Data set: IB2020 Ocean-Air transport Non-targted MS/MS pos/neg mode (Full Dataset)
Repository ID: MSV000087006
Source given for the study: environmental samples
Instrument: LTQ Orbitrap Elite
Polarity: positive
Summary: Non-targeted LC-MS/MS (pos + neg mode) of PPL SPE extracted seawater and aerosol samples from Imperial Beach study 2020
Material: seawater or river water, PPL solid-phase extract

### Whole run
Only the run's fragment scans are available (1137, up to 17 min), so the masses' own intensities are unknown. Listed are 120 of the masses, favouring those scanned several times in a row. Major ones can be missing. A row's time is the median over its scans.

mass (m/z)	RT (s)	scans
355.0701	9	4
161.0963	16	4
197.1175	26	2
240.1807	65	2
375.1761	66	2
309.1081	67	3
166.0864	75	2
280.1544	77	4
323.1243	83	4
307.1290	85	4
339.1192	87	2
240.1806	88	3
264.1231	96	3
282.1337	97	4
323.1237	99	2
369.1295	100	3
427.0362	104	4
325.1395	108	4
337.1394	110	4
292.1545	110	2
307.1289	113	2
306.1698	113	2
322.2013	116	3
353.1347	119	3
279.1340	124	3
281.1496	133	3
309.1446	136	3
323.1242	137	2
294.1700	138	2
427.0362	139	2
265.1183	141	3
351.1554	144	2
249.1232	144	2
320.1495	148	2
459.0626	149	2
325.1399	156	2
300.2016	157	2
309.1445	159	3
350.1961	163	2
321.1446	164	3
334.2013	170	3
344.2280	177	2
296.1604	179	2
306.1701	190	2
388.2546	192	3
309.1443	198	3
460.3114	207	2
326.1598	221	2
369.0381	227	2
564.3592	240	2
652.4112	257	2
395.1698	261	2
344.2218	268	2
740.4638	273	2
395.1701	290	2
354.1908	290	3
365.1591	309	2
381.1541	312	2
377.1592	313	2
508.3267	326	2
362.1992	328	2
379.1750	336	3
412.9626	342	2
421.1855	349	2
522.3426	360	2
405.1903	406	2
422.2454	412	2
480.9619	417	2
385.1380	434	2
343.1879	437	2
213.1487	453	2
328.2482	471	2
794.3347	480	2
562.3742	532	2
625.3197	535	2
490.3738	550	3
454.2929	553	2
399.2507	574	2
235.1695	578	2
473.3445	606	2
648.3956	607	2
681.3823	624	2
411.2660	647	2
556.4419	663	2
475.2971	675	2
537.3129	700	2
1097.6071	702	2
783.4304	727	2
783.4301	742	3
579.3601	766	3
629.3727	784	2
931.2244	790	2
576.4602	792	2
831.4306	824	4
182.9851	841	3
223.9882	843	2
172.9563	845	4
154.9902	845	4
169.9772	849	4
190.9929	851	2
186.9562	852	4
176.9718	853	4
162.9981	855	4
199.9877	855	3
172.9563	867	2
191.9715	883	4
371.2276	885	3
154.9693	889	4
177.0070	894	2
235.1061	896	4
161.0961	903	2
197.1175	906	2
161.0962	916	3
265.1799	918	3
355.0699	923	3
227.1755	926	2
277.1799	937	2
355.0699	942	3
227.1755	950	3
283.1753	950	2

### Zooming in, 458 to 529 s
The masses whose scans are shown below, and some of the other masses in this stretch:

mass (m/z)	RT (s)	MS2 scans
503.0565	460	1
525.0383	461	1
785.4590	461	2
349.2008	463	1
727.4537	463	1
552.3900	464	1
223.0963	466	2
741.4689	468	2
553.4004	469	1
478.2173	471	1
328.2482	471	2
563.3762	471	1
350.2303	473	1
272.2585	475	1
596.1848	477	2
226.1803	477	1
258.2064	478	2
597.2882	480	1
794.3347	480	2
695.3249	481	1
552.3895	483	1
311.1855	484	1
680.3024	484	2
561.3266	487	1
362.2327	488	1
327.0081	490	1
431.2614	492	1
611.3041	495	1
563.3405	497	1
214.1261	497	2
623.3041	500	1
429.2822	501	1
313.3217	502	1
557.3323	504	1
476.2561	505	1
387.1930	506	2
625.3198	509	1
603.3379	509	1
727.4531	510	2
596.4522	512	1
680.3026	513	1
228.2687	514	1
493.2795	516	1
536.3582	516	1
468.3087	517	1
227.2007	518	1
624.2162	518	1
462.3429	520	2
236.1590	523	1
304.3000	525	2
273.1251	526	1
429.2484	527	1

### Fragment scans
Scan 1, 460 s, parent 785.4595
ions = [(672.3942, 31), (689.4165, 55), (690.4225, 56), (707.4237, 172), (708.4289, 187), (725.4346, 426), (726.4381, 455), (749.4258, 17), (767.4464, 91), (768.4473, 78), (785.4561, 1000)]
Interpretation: Mass differences fit H2O to 767.4464, C2H4O2 to 725.4346. No formula scored well. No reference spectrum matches.

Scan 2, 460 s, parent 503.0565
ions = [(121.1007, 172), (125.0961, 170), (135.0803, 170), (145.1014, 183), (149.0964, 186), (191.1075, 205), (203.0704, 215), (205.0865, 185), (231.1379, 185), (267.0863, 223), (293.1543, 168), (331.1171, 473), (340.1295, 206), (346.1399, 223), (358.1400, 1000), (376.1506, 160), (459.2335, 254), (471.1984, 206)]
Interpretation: Low-mass fragments fit 135.0803 C9H11O+, 121.1007 C9H13+. No formula scored well. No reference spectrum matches.

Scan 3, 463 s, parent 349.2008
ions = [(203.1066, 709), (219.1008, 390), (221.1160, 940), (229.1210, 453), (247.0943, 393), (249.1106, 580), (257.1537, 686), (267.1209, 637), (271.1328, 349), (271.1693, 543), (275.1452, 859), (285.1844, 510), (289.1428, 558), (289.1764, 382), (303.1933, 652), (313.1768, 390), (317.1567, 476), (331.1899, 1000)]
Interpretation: Likely formula C20H28O5 ([M+H]+, ion C20H29O5+).
Peak formulas, by exact mass: 331.1899: C20H27O4+ (H2O lost); 303.1933: C19H27O3+ (CH2O2 lost); 289.1428: C17H21O4+ (C3H8O lost); 285.1844: C19H25O2+ (CH2O2 + H2O lost); 267.1209: C14H19O5+ (C6H10 lost); 249.1106: C14H17O4+; 229.1210: C15H17O2+; 221.1160: C13H17O3+; 219.1008: C13H15O3+; 203.1066: C13H15O2+

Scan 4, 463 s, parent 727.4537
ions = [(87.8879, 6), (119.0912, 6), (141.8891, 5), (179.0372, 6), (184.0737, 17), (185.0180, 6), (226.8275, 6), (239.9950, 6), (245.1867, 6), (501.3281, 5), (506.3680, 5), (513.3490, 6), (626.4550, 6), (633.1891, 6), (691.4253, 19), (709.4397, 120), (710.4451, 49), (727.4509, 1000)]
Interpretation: Likely formula C41H62N2O9 ([M+H]+, ion C41H63N2O9+).
Peak formulas, by exact mass: 727.4509: C41H63N2O9+ precursor; 709.4397: C41H61N2O8+ (H2O lost); 506.3680: C26H52NO8+; 185.0180: C6H5N2O5+

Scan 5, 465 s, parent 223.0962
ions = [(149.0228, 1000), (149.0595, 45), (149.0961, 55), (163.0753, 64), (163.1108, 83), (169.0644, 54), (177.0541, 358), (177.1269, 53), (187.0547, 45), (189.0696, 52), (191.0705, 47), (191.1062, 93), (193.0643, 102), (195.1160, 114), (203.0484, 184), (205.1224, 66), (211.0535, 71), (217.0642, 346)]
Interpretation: Tentatively Diethyl phthalate, CCOC(=O)c1ccccc1C(=O)OCC (C12H14O4, [M+H]+).
Structure candidates for C12H14O4 [M+H]+, most likely first: Diethyl phthalate, CCOC(=O)c1ccccc1C(=O)OCC (64%); none of these (36%)
Peak formulas, by exact mass: 177.0541: C10H9O3+ (C2H6O lost); 169.0644: C12H9O+ (3 H2O lost); 163.0753: C10H11O2+ (C2H4O2 lost); 149.0961: C10H13O+ (C2H2O3 lost); 149.0595: C9H9O2+ (C3H6O2 lost); 149.0228: C8H5O3+ (C4H10O lost)

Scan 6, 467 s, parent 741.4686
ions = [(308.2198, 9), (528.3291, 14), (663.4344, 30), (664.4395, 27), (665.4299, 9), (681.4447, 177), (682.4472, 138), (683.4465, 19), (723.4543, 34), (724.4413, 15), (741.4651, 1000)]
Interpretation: Ion formula probably C45H66NaO7+. A better scan would help confirm this.

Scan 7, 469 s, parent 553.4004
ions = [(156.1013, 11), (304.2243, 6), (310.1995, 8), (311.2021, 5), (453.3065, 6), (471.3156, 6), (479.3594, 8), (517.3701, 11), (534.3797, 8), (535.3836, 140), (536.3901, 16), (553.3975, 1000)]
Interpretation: Ion formula probably C34H53N2O4+.

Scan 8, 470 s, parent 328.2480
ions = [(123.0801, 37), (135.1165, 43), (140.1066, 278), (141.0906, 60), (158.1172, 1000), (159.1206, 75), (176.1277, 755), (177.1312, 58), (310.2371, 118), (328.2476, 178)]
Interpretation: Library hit: CC(C)CC1NC(=O)CCCCCCCC(C)OC(=O)CC1O; C18H33NO4; [M+H]+.
Peak formulas, by exact mass: 328.2476: C18H34NO4+ precursor; 310.2371: C18H32NO3+ (H2O lost); 176.1277: C8H18NO3+; 158.1172: C8H16NO2+; 140.1066: C8H14NO+; 135.1165: C10H15+; 123.0801: C8H11O+

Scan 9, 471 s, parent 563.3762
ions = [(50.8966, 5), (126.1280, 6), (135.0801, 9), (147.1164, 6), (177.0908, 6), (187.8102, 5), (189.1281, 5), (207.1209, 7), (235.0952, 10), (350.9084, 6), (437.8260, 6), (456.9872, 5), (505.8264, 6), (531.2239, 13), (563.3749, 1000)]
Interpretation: Ion formula probably C27H56NaO10+. Another ion of the same compound would help confirm this.

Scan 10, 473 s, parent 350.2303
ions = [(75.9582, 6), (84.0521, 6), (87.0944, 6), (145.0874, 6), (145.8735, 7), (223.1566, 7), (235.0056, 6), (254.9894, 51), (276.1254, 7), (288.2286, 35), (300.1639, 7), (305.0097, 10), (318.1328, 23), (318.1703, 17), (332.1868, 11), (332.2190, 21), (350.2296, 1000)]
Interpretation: Appears at about the same time as scan 8, and the two masses fit one molecule, C18H33NO4, as [M+H]+ there and [M+Na]+ here. That would make the ion C18H33NNaO4+.

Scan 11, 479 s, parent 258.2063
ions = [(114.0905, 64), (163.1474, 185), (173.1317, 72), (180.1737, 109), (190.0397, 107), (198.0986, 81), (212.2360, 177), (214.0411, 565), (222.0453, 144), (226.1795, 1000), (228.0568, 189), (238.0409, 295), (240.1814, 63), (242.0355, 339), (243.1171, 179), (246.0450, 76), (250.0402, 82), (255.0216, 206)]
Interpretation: Composition C14H28NO3+; not identified further. A better scan would help confirm this.

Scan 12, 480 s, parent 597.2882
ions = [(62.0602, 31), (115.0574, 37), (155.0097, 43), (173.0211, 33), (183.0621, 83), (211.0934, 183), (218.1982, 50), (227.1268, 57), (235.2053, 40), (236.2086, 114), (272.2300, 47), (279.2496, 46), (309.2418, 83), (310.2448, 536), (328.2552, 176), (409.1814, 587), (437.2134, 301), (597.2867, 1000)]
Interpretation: Ion formula probably C28H46NaO12+. A better scan would help confirm this.
Peak formulas, by exact mass: 597.2867: C28H46NaO12+ precursor; 437.2134: C21H34NaO8+; 409.1814: C19H30NaO8+; 309.2418: C19H33O3+; 235.2053: C16H27O+; 227.1268: C12H19O4+; 211.0934: C9H16NaO4+; 183.0621: C7H12NaO4+; 173.0211: C8H6NaO3+

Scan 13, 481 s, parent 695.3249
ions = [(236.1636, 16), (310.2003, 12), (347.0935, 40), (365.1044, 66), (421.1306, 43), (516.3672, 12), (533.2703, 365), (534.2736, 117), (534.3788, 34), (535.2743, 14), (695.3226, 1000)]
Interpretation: Ion formula probably C33H52NaO14+.
Peak formulas, by exact mass: 695.3226: C33H52NaO14+ precursor; 533.2703: C27H42NaO9+; 421.1306: C15H26NaO12+; 365.1044: C12H22NaO11+; 347.0935: C12H20NaO10+

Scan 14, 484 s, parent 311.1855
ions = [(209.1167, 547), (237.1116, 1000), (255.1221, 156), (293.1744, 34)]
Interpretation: Likely formula C17H26O5 ([M+H]+, ion C17H27O5+).
Peak formulas, by exact mass: 255.1221: C13H19O5+ (C4H8 lost); 237.1116: C13H17O4+ (C4H10O lost); 209.1167: C12H17O3+

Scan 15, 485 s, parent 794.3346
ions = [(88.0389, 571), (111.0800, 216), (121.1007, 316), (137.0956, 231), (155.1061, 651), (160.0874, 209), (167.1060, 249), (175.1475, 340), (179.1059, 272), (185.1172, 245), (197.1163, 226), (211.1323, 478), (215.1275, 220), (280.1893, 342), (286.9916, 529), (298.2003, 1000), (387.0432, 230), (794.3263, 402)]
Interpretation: Low-mass fragments fit 167.1060 C10H15O2+, 155.1061 C9H15O2+, 137.0956 C9H13O+, 121.1007 C9H13+, 111.0800 C7H11O+, 88.0389 C3H6NO2+. No formula scored well. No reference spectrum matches.

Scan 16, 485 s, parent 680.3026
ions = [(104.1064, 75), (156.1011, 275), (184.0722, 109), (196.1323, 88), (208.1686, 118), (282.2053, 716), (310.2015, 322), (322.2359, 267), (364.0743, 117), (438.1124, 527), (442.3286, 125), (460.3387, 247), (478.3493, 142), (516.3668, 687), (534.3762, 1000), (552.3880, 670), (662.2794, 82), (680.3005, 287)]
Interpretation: Low-mass fragments fit 156.1011 C8H14NO2+, 104.1064 C5H14NO+. No formula scored well. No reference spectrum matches.

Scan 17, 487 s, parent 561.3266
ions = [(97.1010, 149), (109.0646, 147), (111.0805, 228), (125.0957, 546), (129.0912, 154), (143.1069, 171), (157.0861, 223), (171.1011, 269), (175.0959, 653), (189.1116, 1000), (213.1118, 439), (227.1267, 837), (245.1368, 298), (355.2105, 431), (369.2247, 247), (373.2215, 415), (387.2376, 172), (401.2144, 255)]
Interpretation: Ion formula probably C28H49O11+.
Peak formulas, by exact mass: 401.2144: C20H33O8+; 373.2215: C19H33O7+; 369.2247: C20H33O6+; 355.2105: C19H31O6+; 245.1368: C12H21O5+; 227.1267: C12H19O4+; 213.1118: C11H17O4+; 189.1116: C9H17O4+; 175.0959: C8H15O4+; 171.1011: C9H15O3+; 157.0861: C8H13O3+; 143.1069: C8H15O2+; 129.0912: C7H13O2+; 125.0957: C8H13O+; 111.0805: C7H11O+; 109.0646: C7H9O+; 97.1010: C7H13+

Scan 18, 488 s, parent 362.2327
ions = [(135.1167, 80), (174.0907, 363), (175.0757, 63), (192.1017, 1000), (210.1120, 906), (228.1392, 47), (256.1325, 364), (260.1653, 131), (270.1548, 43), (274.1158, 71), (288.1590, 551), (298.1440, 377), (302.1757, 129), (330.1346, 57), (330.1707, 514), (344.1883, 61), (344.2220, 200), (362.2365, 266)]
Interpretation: Likely formula C21H31NO4 ([M+H]+, ion C21H32NO4+).
Peak formulas, by exact mass: 288.1590: C17H22NO3+ (C4H10O lost); 210.1120: C11H16NO3+; 192.1017: C11H14NO2+; 174.0907: C11H12NO+; 135.1167: C10H15+

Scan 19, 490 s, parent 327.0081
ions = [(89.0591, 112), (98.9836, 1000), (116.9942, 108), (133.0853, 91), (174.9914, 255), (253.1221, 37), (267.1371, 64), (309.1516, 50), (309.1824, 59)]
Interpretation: Likely formula C9H18Cl3O4P ([M+H]+, ion C9H19Cl3O4P+). A better scan would help confirm this.
Structure candidates for C9H18Cl3O4P [M+H]+, most likely first: Tris(1-chloro-2-propyl)phosphate, CC(CCl)OP(=O)(OC(C)CCl)OC(C)CCl (17%); Tris(2-chloropropyl) phosphate, CC(Cl)COP(=O)(OCC(C)Cl)OCC(C)Cl (9%); none of these (74%)

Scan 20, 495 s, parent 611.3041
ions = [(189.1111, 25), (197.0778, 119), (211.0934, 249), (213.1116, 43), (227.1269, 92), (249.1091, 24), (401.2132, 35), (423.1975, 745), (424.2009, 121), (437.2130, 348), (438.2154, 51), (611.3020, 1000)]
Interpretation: Ion formula probably C29H48NaO12+.
Peak formulas, by exact mass: 611.3020: C29H48NaO12+ precursor; 437.2130: C21H34NaO8+; 423.1975: C20H32NaO8+; 401.2132: C18H34NaO8+; 227.1269: C12H19O4+; 213.1116: C11H17O4+; 211.0934: C9H16NaO4+; 197.0778: C8H14NaO4+

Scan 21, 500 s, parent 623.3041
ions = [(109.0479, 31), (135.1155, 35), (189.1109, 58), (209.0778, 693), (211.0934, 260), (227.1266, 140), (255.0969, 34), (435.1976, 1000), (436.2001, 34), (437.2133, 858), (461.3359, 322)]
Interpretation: Likely formula C30H48O12 ([M+Na]+, ion C30H48NaO12+).
Peak formulas, by exact mass: 437.2133: C21H34NaO8+; 435.1976: C21H32NaO8+; 227.1266: C12H19O4+; 211.0934: C9H16NaO4+; 209.0778: C9H14NaO4+; 189.1109: C9H17O4+

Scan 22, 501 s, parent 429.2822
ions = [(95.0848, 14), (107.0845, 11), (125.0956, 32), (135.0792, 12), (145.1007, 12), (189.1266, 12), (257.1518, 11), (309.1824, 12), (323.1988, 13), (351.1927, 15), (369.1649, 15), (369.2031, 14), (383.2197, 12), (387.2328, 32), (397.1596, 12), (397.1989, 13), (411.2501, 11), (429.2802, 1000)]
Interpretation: Tentatively C=CCOCC(C)OCC(C)OCC(C)OCC(C)OCC(C)OCC(C)O (C21H42O7, [M+Na]+). Class: Organooxygen compounds. Another ion of the same compound would help confirm this.
Peak formulas, by exact mass: 429.2802: C21H42NaO7+ precursor; 387.2328: C18H36NaO7+ (C3H6 lost); 189.1266: C13H17O+; 145.1007: C11H13+; 135.0792: C9H11O+; 125.0956: C8H13O+; 107.0845: C8H11+; 95.0848: C7H11+

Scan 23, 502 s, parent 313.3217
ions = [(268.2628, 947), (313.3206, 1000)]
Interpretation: Likely N-[3-(dimethylamino)propyl]tetradecanamide, CCCCCCCCCCCCCC(=O)NCCCN(C)C or a close isomer (C19H40N2O, [M+H]+).
Peak formulas, by exact mass: 313.3206: C19H41N2O+ precursor; 268.2628: C17H34NO+ (C2H7N lost)

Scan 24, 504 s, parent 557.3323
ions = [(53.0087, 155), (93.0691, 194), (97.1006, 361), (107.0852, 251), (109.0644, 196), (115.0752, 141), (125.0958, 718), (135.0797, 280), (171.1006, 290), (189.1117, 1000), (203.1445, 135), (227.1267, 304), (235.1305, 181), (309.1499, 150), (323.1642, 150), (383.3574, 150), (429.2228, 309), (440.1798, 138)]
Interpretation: Ion formula probably C29H49O10+.
Peak formulas, by exact mass: 227.1267: C12H19O4+; 189.1117: C9H17O4+; 171.1006: C9H15O3+; 135.0797: C9H11O+; 125.0958: C8H13O+; 115.0752: C6H11O2+; 109.0644: C7H9O+; 107.0852: C8H11+; 97.1006: C7H13+; 93.0691: C7H9+

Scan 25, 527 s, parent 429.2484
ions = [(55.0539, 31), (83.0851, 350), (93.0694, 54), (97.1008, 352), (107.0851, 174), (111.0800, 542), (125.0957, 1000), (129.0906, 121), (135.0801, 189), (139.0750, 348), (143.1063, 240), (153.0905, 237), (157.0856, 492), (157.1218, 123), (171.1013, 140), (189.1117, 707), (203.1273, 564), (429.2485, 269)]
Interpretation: Likely formula C22H36O8 ([M+H]+, ion C22H37O8+).
Peak formulas, by exact mass: 429.2485: C22H37O8+ precursor; 203.1273: C10H19O4+; 189.1117: C9H17O4+; 171.1013: C9H15O3+; 157.1218: C9H17O2+; 157.0856: C8H13O3+; 153.0905: C9H13O2+; 143.1063: C8H15O2+; 139.0750: C8H11O2+; 135.0801: C9H11O+; 129.0906: C7H13O2+; 125.0957: C8H13O+; 111.0800: C7H11O+; 107.0851: C8H11+; 97.1008: C7H13+; 93.0694: C7H9+; 83.0851: C6H11+

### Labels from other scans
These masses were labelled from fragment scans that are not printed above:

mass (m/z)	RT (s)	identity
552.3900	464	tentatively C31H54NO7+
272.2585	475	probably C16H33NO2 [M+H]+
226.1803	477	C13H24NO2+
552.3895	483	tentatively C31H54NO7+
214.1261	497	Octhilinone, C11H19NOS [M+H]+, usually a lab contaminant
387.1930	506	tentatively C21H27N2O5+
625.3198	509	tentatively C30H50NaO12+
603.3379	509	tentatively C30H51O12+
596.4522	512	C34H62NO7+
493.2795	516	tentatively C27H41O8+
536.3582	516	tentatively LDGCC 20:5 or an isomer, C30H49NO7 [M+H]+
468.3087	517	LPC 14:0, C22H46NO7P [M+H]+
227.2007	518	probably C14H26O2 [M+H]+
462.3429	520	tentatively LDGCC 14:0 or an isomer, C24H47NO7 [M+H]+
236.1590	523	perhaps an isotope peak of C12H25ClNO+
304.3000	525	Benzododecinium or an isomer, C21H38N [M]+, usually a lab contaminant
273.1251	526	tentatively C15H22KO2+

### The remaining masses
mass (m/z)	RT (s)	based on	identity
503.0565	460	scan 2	unassigned
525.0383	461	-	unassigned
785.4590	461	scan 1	unassigned
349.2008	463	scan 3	probably C20H28O5 [M+H]+
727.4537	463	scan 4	probably C41H62N2O9 [M+H]+
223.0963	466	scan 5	tentatively Diethyl phthalate, C12H14O4 [M+H]+, usually a lab contaminant
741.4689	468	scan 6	tentatively C45H66NaO7+
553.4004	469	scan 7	tentatively C34H53N2O4+
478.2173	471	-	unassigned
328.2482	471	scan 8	putatively CC(C)CC1NC(=O)CCCCCCCC(C)OC(=O)CC1O, C18H33NO4 [M+H]+
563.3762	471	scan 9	tentatively C27H56NaO10+
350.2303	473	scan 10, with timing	probably [M+Na]+ of the molecule that gives 328.2482 (putatively CC(C)CC1NC(=O)CCCCCCCC(C)OC(=O)CC1O)
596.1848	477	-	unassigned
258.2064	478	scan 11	probably C14H28NO3+
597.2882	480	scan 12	tentatively C28H46NaO12+
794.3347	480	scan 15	unassigned
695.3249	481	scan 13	tentatively C33H52NaO14+
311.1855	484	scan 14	probably C17H26O5 [M+H]+
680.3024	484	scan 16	unassigned
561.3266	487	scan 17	tentatively C28H49O11+
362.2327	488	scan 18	probably C21H31NO4 [M+H]+
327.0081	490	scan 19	probably C9H18Cl3O4P [M+H]+
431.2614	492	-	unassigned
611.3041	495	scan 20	tentatively C29H48NaO12+
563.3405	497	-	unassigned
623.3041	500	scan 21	probably C30H48O12 [M+Na]+
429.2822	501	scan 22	tentatively C=CCOCC(C)OCC(C)OCC(C)OCC(C)OCC(C)OCC(C)O, C21H42O7 [M+Na]+, usually a lab contaminant
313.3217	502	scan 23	likely N-[3-(dimethylamino)propyl]tetradecanamide or an isomer, C19H40N2O [M+H]+, usually a lab contaminant
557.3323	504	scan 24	tentatively C29H49O10+
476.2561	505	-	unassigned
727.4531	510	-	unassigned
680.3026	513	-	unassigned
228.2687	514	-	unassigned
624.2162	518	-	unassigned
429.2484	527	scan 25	probably C22H36O8 [M+H]+

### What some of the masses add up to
- At 471 s, 2 masses probably come from one molecule, putatively CC(C)CC1NC(=O)CCCCCCCC(C)OC(=O)CC1O (C18H33NO4): 328.2482 [M+H]+ and 350.2303 [M+Na]+.